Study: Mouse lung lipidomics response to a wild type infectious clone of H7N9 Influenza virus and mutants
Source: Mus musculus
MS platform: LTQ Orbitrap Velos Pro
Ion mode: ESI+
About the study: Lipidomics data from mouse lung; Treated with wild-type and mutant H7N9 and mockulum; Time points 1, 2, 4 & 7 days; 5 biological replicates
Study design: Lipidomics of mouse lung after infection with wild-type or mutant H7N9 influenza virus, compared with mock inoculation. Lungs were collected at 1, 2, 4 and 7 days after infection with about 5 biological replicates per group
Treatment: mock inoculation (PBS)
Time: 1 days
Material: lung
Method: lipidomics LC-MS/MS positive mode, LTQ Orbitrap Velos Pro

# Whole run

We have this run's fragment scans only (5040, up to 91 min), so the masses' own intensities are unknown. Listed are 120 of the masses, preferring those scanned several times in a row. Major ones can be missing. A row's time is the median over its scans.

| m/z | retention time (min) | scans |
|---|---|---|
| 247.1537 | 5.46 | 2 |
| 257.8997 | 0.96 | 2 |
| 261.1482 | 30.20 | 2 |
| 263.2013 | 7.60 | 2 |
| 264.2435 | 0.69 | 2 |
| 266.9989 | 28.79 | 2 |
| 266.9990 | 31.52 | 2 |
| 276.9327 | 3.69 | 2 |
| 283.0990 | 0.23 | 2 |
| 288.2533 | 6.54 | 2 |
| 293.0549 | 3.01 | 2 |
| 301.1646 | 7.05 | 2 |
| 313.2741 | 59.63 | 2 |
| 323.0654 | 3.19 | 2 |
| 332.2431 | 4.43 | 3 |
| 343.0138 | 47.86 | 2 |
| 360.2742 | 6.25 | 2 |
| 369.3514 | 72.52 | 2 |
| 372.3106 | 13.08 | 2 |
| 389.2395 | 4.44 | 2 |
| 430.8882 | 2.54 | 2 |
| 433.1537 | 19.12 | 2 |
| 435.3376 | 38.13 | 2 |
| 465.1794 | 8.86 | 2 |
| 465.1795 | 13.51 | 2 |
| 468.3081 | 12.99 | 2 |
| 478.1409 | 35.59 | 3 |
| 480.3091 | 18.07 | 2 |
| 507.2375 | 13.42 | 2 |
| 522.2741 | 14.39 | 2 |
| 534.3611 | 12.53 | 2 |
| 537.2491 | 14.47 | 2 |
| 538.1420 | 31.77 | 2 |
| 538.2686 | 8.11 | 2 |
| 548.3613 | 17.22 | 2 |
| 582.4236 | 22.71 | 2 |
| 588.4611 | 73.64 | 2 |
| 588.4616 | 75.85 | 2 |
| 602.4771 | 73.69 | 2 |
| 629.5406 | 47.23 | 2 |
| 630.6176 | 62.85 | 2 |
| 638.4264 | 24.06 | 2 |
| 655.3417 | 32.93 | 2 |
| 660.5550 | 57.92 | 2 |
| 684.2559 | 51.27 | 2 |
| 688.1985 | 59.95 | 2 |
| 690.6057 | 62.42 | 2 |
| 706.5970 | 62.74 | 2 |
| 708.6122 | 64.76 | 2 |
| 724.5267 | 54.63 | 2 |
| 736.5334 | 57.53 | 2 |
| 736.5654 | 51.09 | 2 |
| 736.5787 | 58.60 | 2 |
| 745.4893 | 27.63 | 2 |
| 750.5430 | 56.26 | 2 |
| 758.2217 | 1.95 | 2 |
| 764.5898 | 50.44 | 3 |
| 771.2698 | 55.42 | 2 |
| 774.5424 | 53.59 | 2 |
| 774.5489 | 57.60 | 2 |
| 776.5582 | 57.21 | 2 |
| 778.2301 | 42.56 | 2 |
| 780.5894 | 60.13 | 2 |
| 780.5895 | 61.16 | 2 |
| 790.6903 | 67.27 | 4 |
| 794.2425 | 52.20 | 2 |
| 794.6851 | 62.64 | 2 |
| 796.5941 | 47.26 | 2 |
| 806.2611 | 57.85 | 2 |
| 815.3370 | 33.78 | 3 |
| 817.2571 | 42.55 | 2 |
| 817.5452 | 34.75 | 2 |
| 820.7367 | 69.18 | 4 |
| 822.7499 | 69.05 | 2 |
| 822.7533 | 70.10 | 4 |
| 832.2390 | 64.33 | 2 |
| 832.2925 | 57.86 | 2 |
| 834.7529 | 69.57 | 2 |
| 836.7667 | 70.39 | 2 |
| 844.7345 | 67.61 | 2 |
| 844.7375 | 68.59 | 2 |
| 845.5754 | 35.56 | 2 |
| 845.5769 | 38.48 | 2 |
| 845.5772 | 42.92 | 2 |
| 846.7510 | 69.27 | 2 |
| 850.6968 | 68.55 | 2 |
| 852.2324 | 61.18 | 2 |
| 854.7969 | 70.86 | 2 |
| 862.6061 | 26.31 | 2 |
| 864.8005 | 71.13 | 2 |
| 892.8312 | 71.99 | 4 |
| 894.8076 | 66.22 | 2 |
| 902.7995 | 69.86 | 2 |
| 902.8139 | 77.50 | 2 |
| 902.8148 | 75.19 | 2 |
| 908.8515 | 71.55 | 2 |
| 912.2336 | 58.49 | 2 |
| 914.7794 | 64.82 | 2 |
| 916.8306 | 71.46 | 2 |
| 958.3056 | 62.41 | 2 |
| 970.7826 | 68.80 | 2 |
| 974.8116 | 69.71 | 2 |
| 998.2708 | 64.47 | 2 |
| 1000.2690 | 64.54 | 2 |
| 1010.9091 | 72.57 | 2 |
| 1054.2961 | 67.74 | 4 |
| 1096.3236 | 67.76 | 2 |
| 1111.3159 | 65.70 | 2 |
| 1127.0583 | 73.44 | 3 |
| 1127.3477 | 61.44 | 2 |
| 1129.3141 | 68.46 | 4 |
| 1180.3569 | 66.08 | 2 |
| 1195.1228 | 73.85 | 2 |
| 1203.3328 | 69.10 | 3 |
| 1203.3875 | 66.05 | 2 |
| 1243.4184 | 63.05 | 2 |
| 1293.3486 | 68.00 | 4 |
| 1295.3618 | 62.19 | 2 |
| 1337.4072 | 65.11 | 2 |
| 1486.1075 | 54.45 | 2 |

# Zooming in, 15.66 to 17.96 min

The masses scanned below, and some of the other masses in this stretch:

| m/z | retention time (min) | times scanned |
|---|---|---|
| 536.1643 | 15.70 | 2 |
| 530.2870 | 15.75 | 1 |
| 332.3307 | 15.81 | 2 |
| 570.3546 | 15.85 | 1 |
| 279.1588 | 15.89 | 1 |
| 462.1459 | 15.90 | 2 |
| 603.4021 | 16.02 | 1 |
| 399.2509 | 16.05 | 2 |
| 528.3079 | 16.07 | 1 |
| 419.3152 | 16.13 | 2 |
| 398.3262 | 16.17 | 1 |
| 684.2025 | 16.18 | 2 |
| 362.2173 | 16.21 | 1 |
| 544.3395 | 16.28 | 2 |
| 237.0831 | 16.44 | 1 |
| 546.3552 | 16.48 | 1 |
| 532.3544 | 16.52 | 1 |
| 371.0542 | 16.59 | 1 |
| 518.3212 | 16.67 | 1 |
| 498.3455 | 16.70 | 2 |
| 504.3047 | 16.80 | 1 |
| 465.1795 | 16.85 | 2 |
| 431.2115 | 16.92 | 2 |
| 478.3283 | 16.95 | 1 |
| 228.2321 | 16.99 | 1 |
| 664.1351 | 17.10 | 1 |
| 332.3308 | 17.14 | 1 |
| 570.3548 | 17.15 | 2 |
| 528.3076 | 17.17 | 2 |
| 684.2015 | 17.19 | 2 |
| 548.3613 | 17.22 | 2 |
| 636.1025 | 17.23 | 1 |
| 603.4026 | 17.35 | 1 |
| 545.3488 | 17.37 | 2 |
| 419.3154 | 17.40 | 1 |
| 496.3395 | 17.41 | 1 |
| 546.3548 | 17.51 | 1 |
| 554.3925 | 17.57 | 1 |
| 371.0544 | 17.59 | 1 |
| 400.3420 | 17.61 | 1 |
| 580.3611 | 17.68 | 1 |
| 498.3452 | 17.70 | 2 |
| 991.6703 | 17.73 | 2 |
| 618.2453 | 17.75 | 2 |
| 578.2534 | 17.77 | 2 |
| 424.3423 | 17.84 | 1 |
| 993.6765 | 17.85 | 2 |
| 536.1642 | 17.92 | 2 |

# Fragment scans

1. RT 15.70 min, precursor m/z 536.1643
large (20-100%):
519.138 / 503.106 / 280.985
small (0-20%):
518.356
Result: Likely siloxane background ion. This scan alone may not settle the call.

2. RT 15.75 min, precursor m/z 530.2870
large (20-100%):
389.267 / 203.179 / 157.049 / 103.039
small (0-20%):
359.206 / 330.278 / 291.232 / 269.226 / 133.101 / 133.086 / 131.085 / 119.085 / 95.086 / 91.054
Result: Ion C26H45NO8P+, likely [M+H]+ of C26H44NO8P; structure open.
Ranked candidates for C26H44NO8P [M+H]+:
  CCCCCC=CCC=CCC=CCC=CCCCC(=O)OCC(COP(=O)(O)OCCN)OC=O (in silico) (0.07)
  CCCCCC=CCC=CCC=CCC=CCCCC(=O)OC(COC=O)COP(=O)(O)OCCN (in silico) (0.06)
  not listed (0.87)
Assigned peaks:
  91.054 = C7H7+
  95.086 = C7H11+
  103.039 = C4H7O3+
  119.085 = C9H11+
  131.085 = C10H11+
  133.086 = C6H13O3+
  133.101 = C10H13+
  157.049 = C7H9O4+
  203.179 = C15H23+
  269.226 = C20H29+
  291.232 = C19H31O2+
  330.278 = C22H36NO+
  389.267 = C24H37O4+

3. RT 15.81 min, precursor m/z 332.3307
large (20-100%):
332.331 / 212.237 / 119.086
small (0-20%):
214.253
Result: Composition C23H42N+; not identified further. Likely class: Benzene and substituted derivatives.
Assigned peaks:
  119.086 = C9H11+
  212.237 = C14H30N+
  214.253 = C14H32N+
  332.331 = C23H42N+ precursor

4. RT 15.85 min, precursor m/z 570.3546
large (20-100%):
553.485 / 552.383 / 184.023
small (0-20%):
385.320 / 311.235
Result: Composition C30H53NO7P+; not identified further. This scan alone may not settle the call. Much of the strong signal is not assigned to this ion.

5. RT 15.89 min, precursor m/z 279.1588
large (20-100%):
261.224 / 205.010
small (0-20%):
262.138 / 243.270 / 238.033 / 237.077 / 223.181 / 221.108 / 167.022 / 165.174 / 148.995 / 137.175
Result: Composition C16H23O4+; not identified further. This scan alone may not settle the call. Much of the strong signal is not assigned to this ion.

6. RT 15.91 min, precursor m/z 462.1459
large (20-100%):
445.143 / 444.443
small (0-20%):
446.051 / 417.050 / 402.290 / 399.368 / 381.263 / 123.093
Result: Likely siloxane background ion. This scan alone may not settle the call.

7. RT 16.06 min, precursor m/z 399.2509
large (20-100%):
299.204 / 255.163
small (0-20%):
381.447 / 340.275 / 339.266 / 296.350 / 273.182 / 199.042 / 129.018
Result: Composition C18H40O7P+; not identified further. This scan alone may not settle the call.

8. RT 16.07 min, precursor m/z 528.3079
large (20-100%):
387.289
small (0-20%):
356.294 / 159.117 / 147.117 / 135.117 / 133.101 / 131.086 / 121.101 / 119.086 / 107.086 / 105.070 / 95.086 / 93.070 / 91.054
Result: Level 3: LPE 22:5 | C27H46NO7P | [M+H]+.
Assigned peaks:
  93.070 = C7H9+
  95.086 = C7H11+
  105.070 = C8H9+
  107.086 = C8H11+
  119.086 = C9H11+
  121.101 = C9H13+
  131.086 = C10H11+
  133.101 = C10H13+
  356.294 = C24H38NO+
  387.289 = C25H39O3+

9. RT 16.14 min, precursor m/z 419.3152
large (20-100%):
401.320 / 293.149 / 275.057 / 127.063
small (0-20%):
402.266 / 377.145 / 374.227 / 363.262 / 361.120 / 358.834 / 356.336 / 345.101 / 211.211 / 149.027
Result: Tentative composition C26H43O4+. This scan alone may not settle the call. Much of the strong signal is not assigned to this ion.

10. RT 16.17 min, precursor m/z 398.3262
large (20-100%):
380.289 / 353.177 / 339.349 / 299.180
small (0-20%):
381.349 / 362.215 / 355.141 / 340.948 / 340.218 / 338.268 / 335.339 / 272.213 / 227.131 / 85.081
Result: Tentative composition C23H44NO4+. This scan alone may not settle the call. Much of the strong signal is not assigned to this ion.

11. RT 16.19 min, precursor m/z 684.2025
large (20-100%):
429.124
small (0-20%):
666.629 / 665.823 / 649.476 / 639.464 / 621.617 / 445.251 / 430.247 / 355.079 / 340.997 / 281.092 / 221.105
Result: Likely siloxane background ion. This scan alone may not settle the call.

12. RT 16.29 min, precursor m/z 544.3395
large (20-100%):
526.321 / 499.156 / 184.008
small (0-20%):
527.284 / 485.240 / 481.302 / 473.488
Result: Tentative composition C28H51NO7P+.

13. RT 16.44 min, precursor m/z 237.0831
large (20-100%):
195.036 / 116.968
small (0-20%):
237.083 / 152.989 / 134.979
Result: Likely inorganic or metal-containing ion.

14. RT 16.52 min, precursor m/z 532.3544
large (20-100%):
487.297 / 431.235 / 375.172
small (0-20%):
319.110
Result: Precursor loses C2H7N to 487.297. Tentative formulas, best first: C31H51NO4P+ 0.35.

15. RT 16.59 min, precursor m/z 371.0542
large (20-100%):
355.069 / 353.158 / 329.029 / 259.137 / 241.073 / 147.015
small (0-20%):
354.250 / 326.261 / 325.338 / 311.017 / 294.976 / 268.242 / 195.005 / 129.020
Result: Likely metal adduct ion. This scan alone may not settle the call.

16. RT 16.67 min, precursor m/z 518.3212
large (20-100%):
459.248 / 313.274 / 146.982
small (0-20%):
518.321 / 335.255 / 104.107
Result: Ion C24H50NNaO7P+, likely [M+Na]+ of C24H50NO7P; structure open. Likely class: Glycerophospholipids.
Assigned peaks:
  146.982 = C2H5NaO4P+
  313.274 = C19H37O3+
  459.248 = C21H41NaO7P+
  518.321 = C24H50NNaO7P+ precursor

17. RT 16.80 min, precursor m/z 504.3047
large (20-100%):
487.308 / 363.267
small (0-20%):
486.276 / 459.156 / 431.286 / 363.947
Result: Tentative formulas, best first: C23H48NNaO7P+ 0.49.

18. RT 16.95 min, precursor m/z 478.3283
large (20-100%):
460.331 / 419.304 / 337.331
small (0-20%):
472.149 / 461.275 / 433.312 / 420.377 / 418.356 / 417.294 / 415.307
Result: Composition C24H49NO6P+; not identified further. This scan alone may not settle the call.

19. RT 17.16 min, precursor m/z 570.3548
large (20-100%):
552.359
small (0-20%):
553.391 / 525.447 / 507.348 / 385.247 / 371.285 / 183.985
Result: Composition C30H53NO7P+; not identified further. This scan alone may not settle the call. Much of the strong signal is not assigned to this ion.

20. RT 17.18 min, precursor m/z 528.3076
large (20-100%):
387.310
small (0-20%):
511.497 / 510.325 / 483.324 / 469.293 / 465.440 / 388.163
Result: Composition C27H47NO7P+; not identified further. This scan alone may not settle the call.

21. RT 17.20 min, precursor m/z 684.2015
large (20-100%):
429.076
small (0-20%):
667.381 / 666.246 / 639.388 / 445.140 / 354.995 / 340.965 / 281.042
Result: Likely siloxane background ion. This scan alone may not settle the call.

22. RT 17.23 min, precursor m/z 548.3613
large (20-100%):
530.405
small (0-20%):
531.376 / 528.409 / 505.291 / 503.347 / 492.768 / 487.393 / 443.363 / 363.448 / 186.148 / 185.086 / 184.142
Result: Tentative composition C28H53NO7P+. The selected precursor is its M+2 isotope peak.

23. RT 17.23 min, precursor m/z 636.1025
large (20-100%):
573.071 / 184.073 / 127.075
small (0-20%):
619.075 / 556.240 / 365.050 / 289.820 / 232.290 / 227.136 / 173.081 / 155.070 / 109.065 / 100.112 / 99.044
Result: Small ions: 155.070 C8H11O3+, 127.075 C7H11O2+, 109.065 C7H9O+, 100.112 C6H14N+, 99.044 C5H7O2+.

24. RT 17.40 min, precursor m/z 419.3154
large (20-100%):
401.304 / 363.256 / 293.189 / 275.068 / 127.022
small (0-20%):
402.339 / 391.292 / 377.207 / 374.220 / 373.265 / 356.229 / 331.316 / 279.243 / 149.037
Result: Tentative composition C26H43O4+. Much of the strong signal is not assigned to this ion.

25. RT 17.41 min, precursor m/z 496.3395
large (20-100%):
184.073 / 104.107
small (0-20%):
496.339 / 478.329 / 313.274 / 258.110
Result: [M+H]+ of LPC 16:0, C24H50NO7P (rule-based lipid annotation).
Assigned peaks:
  104.107 = C5H14NO+
  184.073 = C5H15NO4P+
  478.329 = C24H49NO6P+
  496.339 = C24H51NO7P+ precursor

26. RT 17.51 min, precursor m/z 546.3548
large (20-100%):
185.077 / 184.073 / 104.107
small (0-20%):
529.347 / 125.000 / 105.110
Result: Lipid: LPC 20:3 (C28H52NO7P, [M+H]+). The chain is known only by its carbons and double bonds.
Assigned peaks:
  104.107 = C5H14NO+
  184.073 = C5H15NO4P+

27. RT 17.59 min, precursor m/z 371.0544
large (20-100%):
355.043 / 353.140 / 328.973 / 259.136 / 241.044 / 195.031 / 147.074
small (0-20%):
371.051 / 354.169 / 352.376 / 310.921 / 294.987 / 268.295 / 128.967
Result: Likely metal adduct ion. This scan alone may not settle the call.

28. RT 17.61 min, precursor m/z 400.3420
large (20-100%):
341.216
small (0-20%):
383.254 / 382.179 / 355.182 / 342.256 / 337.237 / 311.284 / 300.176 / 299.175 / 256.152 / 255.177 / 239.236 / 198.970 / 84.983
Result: Tentative composition C23H46NO4+. Much of the strong signal is not assigned to this ion.

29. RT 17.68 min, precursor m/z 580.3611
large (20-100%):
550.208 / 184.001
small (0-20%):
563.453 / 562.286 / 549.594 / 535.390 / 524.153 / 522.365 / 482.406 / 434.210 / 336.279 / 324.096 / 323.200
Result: Tentative composition C28H55NO9P+. This scan alone may not settle the call.
Assigned peaks:
  184.001 = C3H7NO6P+

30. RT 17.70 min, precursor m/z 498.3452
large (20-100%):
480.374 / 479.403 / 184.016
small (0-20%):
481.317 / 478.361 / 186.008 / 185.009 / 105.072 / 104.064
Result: Tentative composition C24H51NO7P+. The selected precursor is its M+2 isotope peak.

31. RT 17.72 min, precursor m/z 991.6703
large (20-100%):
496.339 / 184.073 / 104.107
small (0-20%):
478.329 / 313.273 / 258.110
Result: Composition C48H101N2O14P2+; not identified further.
Assigned peaks:
  104.107 = C5H14NO+
  184.073 = C5H15NO4P+
  478.329 = C24H49NO6P+
  496.339 = C24H51NO7P+

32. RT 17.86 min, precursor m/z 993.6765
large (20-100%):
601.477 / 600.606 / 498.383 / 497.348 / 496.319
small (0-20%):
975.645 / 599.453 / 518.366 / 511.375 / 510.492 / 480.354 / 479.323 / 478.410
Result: Tentative composition C48H101N2O14P2+. The selected precursor is its M+2 isotope peak.

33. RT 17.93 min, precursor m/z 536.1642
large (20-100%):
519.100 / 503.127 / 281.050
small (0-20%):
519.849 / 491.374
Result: Likely siloxane background ion. This scan alone may not settle the call.

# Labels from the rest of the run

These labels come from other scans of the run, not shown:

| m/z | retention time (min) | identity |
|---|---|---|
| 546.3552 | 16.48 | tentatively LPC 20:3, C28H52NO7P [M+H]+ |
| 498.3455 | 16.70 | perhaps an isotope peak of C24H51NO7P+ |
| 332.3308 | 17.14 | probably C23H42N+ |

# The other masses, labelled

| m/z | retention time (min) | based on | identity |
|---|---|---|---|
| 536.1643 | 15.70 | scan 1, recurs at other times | probably a siloxane background ion (perhaps background, or a peak's tail) |
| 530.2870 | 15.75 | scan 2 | probably C26H44NO8P [M+H]+ |
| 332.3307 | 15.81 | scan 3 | C23H42N+ |
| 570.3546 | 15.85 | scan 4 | probably C30H53NO7P+ (the spectrum may be mixed) |
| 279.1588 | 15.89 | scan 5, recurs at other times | probably C16H23O4+ (the spectrum may be mixed) (perhaps background, or a peak's tail) |
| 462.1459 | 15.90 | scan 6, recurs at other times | probably a siloxane background ion (perhaps background, or a peak's tail) |
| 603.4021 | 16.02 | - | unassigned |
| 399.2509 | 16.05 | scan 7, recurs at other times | probably C18H40O7P+ (perhaps background, or a peak's tail) |
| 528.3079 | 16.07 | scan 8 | LPE 22:5, C27H46NO7P [M+H]+ |
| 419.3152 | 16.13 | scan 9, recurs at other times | tentatively C26H43O4+ (the spectrum may be mixed) (perhaps background, or a peak's tail) |
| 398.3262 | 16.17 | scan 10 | tentatively C23H44NO4+ (the spectrum may be mixed) |
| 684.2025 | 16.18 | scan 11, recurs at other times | probably a siloxane background ion (perhaps background, or a peak's tail) |
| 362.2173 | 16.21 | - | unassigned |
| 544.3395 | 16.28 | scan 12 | tentatively C28H51NO7P+ |
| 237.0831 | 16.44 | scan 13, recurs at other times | probably an inorganic or metal-containing ion (perhaps background, or a peak's tail) |
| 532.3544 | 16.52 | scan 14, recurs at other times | unassigned (perhaps background, or a peak's tail) |
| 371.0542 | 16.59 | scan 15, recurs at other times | probably a metal adduct ion (perhaps background, or a peak's tail) |
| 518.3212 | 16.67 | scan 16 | probably C24H50NO7P [M+Na]+ |
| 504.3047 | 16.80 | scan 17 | unassigned |
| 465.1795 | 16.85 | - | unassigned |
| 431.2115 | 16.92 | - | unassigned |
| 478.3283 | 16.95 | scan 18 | probably C24H49NO6P+ |
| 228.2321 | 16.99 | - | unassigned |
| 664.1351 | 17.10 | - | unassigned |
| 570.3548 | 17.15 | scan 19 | probably C30H53NO7P+ (the spectrum may be mixed) |
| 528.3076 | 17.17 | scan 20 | probably C27H47NO7P+ |
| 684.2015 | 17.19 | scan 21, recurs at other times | probably a siloxane background ion (perhaps background, or a peak's tail) |
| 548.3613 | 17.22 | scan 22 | perhaps an isotope peak of C28H53NO7P+ |
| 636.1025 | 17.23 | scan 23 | unassigned |
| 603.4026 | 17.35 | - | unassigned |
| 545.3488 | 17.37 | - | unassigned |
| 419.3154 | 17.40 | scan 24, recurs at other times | tentatively C26H43O4+ (the spectrum may be mixed) (perhaps background, or a peak's tail) |
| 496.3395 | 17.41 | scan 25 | LPC 16:0, C24H50NO7P [M+H]+ |
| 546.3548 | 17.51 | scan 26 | LPC 20:3, C28H52NO7P [M+H]+ |
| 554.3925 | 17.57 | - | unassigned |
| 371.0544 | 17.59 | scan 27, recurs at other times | probably a metal adduct ion (perhaps background, or a peak's tail) |
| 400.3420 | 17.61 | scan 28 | tentatively C23H46NO4+ (the spectrum may be mixed) |
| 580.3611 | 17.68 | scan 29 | tentatively C28H55NO9P+ |
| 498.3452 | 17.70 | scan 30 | perhaps an isotope peak of C24H51NO7P+ |
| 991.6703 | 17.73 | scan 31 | C48H101N2O14P2+ |
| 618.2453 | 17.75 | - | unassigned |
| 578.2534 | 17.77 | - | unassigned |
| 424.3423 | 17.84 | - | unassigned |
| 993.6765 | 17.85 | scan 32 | perhaps an isotope peak of C48H101N2O14P2+ |
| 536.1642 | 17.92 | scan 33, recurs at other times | probably a siloxane background ion (perhaps background, or a peak's tail) |